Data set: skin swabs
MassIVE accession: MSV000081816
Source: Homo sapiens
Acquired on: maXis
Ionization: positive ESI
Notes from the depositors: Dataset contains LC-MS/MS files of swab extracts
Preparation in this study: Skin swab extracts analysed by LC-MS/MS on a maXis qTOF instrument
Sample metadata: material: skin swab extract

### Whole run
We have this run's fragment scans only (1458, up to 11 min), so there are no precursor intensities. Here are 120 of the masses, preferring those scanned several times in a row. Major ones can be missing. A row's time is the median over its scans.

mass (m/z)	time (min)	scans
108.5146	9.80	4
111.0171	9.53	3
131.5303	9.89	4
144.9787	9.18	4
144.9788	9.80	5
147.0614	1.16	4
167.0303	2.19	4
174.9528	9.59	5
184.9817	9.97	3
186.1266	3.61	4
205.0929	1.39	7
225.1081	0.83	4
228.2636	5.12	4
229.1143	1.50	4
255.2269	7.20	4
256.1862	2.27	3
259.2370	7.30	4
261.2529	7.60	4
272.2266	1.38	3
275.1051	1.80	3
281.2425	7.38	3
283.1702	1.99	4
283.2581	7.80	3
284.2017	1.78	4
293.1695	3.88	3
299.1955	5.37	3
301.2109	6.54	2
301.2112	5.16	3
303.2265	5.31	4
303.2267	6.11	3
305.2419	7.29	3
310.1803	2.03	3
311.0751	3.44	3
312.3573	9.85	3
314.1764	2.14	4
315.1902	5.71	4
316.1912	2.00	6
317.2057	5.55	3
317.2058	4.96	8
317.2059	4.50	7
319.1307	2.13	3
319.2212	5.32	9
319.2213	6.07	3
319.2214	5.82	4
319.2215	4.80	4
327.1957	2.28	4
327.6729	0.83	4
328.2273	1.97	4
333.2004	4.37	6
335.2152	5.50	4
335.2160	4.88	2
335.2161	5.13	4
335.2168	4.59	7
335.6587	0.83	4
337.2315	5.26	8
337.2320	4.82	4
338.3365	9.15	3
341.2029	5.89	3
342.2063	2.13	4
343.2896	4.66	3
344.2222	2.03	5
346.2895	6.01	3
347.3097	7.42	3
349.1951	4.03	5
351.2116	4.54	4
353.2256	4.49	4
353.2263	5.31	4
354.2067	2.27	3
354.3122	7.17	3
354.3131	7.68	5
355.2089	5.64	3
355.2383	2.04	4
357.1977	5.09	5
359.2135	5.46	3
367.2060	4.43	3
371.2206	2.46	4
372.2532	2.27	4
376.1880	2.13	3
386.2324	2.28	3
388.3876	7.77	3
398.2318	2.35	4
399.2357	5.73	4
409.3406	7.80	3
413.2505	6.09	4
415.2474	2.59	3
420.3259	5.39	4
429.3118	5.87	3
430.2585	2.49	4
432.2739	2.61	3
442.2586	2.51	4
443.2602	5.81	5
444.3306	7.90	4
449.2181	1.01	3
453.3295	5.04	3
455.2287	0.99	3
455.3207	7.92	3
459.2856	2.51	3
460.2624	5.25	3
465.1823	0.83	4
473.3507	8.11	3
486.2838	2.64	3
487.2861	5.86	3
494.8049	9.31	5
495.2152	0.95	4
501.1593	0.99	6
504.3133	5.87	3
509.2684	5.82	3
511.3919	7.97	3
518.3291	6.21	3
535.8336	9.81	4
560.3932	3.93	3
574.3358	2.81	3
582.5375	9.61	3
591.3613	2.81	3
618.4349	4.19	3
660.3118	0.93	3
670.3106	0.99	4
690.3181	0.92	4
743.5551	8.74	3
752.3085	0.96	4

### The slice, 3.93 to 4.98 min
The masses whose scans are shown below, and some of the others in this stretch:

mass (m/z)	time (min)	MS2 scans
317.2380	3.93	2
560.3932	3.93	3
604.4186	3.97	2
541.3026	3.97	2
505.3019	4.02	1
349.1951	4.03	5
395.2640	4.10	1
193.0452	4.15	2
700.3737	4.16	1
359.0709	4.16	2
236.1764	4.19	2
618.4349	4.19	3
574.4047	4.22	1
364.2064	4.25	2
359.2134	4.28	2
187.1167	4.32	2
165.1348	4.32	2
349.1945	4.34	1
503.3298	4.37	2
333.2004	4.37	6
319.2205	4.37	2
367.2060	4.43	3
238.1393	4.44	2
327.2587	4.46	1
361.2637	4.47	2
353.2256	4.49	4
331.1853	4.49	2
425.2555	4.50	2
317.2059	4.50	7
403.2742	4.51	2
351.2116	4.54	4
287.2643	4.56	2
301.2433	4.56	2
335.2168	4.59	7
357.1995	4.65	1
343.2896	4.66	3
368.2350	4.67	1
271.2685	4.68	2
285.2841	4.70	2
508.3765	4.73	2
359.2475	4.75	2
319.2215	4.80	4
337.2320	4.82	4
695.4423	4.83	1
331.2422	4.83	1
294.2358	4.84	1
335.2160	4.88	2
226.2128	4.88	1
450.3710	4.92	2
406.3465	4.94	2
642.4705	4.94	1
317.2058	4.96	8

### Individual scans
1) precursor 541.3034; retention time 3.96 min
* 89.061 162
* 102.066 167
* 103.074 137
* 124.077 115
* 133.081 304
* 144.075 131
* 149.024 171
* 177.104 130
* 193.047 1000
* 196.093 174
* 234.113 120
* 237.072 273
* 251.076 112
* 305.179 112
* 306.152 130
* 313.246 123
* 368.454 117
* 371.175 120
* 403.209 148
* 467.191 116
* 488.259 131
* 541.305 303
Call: Fragments with one fitting formula: 144.075 C5H10N3O2+, 89.061 C4H9O2+.

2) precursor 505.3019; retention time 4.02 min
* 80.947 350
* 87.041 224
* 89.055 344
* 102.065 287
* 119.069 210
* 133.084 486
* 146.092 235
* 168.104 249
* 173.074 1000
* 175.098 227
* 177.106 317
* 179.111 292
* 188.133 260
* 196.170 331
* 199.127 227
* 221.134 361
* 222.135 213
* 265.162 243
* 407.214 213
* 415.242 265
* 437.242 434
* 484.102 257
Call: Losses from the precursor: C5H8 to 437.242. Fragments with one fitting formula: 119.069 C5H11O3+.

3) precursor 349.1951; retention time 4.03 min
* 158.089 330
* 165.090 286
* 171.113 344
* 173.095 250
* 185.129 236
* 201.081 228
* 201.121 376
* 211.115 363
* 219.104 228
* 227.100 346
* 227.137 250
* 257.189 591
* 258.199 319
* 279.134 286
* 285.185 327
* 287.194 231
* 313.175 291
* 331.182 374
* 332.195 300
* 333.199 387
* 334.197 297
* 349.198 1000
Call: Best ion formula, uncertain: C18H30NaO5+. Another ion of the same compound would help confirm this.

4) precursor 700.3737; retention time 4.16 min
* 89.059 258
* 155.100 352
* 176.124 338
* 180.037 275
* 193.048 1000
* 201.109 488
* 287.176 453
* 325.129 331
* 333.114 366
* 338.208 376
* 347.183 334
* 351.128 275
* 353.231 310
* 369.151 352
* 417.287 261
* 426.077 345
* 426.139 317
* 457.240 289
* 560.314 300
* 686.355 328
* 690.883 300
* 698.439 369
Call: Candidate ion formulas, none certain: C42H49F3N3O3+ 0.83. The first would be C42H48F3N3O3 as [M+H]+. Assuming C42H49F3N3O3+: assigned ions: 686.355 C41H47F3N3O3+, 176.124 C9H16F2N+, 155.100 C5H13F2N2O+.

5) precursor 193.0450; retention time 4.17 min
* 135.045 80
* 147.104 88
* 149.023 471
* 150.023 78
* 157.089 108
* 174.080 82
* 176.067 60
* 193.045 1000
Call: Best ion formula, uncertain: C8H10NaO4+. This scan alone may not settle the call.

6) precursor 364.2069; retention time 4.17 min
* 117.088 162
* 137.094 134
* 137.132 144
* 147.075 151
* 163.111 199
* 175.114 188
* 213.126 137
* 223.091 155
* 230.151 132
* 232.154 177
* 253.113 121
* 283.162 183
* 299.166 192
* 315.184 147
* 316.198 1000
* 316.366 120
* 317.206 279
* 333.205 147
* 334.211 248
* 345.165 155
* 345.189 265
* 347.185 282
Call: Best ion formula, uncertain: C20H30NO5+. This scan alone may not settle the call. Much of the strong signal is not assigned to this ion.

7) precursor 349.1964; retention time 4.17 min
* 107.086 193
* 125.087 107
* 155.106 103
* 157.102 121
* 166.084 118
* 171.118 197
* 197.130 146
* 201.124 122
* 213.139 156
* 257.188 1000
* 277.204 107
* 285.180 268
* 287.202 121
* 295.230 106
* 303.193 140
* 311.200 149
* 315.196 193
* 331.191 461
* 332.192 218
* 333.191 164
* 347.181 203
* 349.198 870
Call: Best ion formula, uncertain: C20H29O5+. This scan alone may not settle the call.
Peaks:
- m/z 349.198 precursor
- m/z 331.191 C20H27O4+ (H2O lost)
- m/z 303.193 C19H27O3+ (CH2O2 lost)
- m/z 287.202 C19H27O2+ (CH2O3 lost)
- m/z 257.188 C18H25O+ (C2H4O4 lost)
- m/z 197.130 C15H17+
- m/z 171.118 C13H15+
- m/z 157.102 C12H13+
- m/z 155.106 C9H15O2+
- m/z 107.086 C8H11+

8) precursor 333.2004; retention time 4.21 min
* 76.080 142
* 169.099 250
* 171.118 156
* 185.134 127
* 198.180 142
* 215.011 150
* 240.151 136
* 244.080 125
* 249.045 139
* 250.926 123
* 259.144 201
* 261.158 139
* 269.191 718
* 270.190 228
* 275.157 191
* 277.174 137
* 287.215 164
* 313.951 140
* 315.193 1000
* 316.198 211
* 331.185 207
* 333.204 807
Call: Best ion formula, uncertain: C20H27O4+. The selected precursor is its M+2 isotope peak.

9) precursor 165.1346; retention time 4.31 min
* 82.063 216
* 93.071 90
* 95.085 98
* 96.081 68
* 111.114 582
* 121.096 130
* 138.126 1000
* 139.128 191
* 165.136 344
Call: Fragments with one fitting formula: 121.096 C4H13N2O2+.

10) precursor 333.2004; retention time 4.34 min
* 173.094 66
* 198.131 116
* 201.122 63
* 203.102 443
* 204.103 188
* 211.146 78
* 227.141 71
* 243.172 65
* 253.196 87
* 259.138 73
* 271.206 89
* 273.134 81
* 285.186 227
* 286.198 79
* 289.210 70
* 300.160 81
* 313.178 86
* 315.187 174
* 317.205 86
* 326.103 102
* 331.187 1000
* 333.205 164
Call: Best ion formula, uncertain: C20H27O4+. The selected precursor is its M+2 isotope peak.

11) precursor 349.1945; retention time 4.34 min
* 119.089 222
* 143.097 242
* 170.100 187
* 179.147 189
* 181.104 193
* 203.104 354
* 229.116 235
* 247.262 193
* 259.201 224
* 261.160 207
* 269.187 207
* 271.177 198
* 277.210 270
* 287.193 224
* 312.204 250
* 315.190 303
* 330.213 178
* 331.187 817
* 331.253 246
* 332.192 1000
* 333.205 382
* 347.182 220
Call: Candidate ion formulas, none certain: C15H29N2O7+ 0.25.

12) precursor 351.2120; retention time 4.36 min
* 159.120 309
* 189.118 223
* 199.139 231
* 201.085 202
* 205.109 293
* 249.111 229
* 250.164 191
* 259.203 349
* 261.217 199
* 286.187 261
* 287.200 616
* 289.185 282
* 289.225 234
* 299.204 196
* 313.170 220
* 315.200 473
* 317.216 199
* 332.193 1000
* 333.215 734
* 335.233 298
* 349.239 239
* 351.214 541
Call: Best ion formula, uncertain: C20H31O5+. This scan alone may not settle the call. Much of the strong signal is not assigned to this ion.

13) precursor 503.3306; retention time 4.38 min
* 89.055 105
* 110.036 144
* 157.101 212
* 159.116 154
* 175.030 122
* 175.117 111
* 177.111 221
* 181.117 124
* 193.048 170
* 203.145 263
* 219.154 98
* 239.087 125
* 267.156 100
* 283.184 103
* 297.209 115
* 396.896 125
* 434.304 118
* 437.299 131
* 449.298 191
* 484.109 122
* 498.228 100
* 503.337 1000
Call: Best ion formula, uncertain: C30H47O6+. This spectrum alone may not be enough to confirm it.

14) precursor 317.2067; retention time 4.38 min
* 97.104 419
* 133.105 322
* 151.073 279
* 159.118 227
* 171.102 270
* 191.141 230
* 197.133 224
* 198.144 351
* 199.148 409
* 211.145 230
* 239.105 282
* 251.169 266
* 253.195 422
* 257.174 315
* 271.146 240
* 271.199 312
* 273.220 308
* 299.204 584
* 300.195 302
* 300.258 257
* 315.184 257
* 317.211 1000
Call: Best ion formula, uncertain: C20H29O3+. This scan alone may not settle the call.

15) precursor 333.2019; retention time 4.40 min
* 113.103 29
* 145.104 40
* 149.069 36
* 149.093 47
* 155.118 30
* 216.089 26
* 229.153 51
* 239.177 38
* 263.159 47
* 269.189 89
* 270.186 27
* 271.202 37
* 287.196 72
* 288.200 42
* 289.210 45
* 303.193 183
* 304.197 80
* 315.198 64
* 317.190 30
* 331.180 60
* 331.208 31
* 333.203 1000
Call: The ion is C20H29O4+. This scan alone may not settle the call.

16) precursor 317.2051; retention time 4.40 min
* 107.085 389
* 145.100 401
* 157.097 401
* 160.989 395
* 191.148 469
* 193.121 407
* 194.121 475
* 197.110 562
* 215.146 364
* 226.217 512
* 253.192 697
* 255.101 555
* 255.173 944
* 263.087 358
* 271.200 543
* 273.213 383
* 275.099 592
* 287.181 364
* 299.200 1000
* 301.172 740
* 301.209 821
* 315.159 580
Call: Losses from the precursor: CO2 to 273.213, CH2O2 to 271.200, CH2O2 + H2O to 253.192.

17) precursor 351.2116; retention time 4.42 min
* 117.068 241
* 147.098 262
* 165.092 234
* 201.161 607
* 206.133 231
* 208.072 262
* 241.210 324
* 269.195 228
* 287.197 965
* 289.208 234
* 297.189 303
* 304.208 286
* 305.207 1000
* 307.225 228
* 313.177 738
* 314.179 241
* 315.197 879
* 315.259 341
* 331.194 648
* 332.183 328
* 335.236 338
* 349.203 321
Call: Losses from the precursor: CH2O2 to 305.207, CH2O2 + H2O to 287.197.

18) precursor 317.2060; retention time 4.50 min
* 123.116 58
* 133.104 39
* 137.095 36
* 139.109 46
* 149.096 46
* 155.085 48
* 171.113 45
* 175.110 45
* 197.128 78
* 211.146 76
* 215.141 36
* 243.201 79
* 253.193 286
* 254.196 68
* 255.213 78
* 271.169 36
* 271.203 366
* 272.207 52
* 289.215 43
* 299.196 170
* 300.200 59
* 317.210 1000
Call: Formula only (level 4): ion C15H29N2O5+; adduct uncertain.
Peaks:
- m/z 317.210 precursor
- m/z 299.196 C15H27N2O4+ (H2O lost)
- m/z 289.215 C14H29N2O4+ (CO lost)
- m/z 271.203 C14H27N2O3+ (CH2O2 lost)
- m/z 253.193 C14H25N2O2+ (CH2O2 + H2O lost)
- m/z 215.141 C10H19N2O3+
- m/z 211.146 C11H19N2O2+
- m/z 197.128 C10H17N2O2+
- m/z 175.110 C12H15O+
- m/z 171.113 C8H15N2O2+
- m/z 155.085 C12H11+
- m/z 149.096 C10H13O+
- m/z 137.095 C9H13O+
- m/z 123.116 C9H15+

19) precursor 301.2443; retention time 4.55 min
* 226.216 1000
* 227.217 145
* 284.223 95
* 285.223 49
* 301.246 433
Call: Ion C16H33N2O3+, likely [M+H]+ of C16H32N2O3; structure open. Class: Carboxylic acids and derivatives.
Peaks:
- m/z 301.246 precursor
- m/z 284.223 C16H30NO3+ (NH3 lost)
- m/z 226.216 C14H28NO+ (C2H5NO2 lost)
Ranked candidates for C16H32N2O3 [M+H]+:
- 15% 2-[2-(dodecanoylamino)ethylamino]acetic acid, CCCCCCCCCCCC(=O)NCCNCC(=O)O
- 85% none of these

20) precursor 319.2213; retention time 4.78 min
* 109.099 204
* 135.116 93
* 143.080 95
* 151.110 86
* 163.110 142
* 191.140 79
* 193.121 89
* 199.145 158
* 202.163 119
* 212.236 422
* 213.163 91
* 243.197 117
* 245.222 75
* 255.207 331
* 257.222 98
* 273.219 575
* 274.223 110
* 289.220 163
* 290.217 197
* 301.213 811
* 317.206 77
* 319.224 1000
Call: Level 4: C15H31N2O5+.
Peaks:
- m/z 319.224 precursor
- m/z 301.213 C15H29N2O4+ (H2O lost)
- m/z 273.219 C14H29N2O3+ (CH2O2 lost)
- m/z 257.222 C14H29N2O2+ (CH2O3 lost)
- m/z 255.207 C14H27N2O2+ (CH2O2 + H2O lost)
- m/z 245.222 C13H29N2O2+ (C2H2O3 lost)
- m/z 243.197 C14H27O3+ (CH4N2O2 lost)
- m/z 212.236 C14H30N+
- m/z 199.145 C10H19N2O2+
- m/z 193.121 C12H17O2+
- m/z 191.140 C8H19N2O3+
- m/z 163.110 C11H15O+
- m/z 143.080 C6H11N2O2+
- m/z 135.116 C10H15+
- m/z 109.099 C8H13+

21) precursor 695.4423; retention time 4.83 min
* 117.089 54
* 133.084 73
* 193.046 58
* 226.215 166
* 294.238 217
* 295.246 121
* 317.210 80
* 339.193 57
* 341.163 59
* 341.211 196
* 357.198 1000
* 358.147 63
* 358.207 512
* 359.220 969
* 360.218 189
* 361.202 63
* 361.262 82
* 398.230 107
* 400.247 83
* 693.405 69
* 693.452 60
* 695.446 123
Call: Best ion formula, uncertain: C40H64NaO8+. This scan alone may not settle the call.
Peaks:
- m/z 695.446 precursor
- m/z 361.262 C19H37O6+
- m/z 341.163 C17H25O7+
- m/z 193.046 C8H10NaO4+

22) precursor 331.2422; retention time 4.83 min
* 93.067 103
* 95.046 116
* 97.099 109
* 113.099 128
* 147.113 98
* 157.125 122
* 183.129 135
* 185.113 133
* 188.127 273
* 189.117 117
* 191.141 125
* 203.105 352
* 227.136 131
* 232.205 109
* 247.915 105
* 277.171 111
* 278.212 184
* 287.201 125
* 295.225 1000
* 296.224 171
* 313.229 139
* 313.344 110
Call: Losses from the precursor: H2O to 313.229. Fragments with one fitting formula: 97.099 C7H13+.

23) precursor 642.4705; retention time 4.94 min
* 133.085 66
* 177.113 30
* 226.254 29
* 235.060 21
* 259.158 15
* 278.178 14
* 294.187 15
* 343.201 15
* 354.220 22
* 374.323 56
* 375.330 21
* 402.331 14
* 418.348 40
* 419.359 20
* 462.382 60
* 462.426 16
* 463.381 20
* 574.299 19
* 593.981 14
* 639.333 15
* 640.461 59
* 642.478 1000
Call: Candidate ion formulas, none certain: C39H64NO6+ 0.24.

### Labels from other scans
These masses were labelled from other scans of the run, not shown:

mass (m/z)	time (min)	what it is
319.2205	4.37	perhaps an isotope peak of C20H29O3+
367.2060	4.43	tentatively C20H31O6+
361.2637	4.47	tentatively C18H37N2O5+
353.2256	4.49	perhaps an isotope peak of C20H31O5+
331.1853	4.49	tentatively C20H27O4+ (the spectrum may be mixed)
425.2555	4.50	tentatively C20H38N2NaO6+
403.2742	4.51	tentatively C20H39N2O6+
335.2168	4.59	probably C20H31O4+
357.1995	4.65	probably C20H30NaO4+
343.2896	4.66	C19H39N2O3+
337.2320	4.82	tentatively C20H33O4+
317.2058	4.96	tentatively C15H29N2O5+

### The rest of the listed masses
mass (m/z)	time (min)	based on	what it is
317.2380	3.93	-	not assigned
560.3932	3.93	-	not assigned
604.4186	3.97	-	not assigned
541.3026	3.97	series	likely a PEG-type polymer or detergent, one of a series with steps of C2H4O
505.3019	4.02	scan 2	not assigned
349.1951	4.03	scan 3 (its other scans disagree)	tentatively C18H30NaO5+
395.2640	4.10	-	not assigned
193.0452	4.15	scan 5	tentatively C8H10NaO4+
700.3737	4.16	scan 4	not assigned
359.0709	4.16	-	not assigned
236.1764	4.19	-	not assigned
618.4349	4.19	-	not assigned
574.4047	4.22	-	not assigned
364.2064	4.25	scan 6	tentatively C20H30NO5+ (the spectrum may be mixed)
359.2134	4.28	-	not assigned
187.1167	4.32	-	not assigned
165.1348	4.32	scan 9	not assigned
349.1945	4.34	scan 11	not assigned
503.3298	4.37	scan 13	tentatively C30H47O6+
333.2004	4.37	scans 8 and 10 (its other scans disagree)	perhaps an isotope peak of C20H27O4+
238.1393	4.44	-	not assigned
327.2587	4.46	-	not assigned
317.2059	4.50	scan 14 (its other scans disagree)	tentatively C20H29O3+
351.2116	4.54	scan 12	tentatively C20H31O5+ (the spectrum may be mixed)
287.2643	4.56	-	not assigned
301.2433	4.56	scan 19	probably C16H32N2O3 [M+H]+
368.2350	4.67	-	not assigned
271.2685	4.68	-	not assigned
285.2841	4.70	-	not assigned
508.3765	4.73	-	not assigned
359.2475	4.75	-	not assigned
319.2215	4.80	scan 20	C15H31N2O5+
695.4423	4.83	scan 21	tentatively C40H64NaO8+
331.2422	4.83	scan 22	not assigned
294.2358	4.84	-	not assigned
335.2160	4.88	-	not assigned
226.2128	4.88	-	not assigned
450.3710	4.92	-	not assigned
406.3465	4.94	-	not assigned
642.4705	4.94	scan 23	not assigned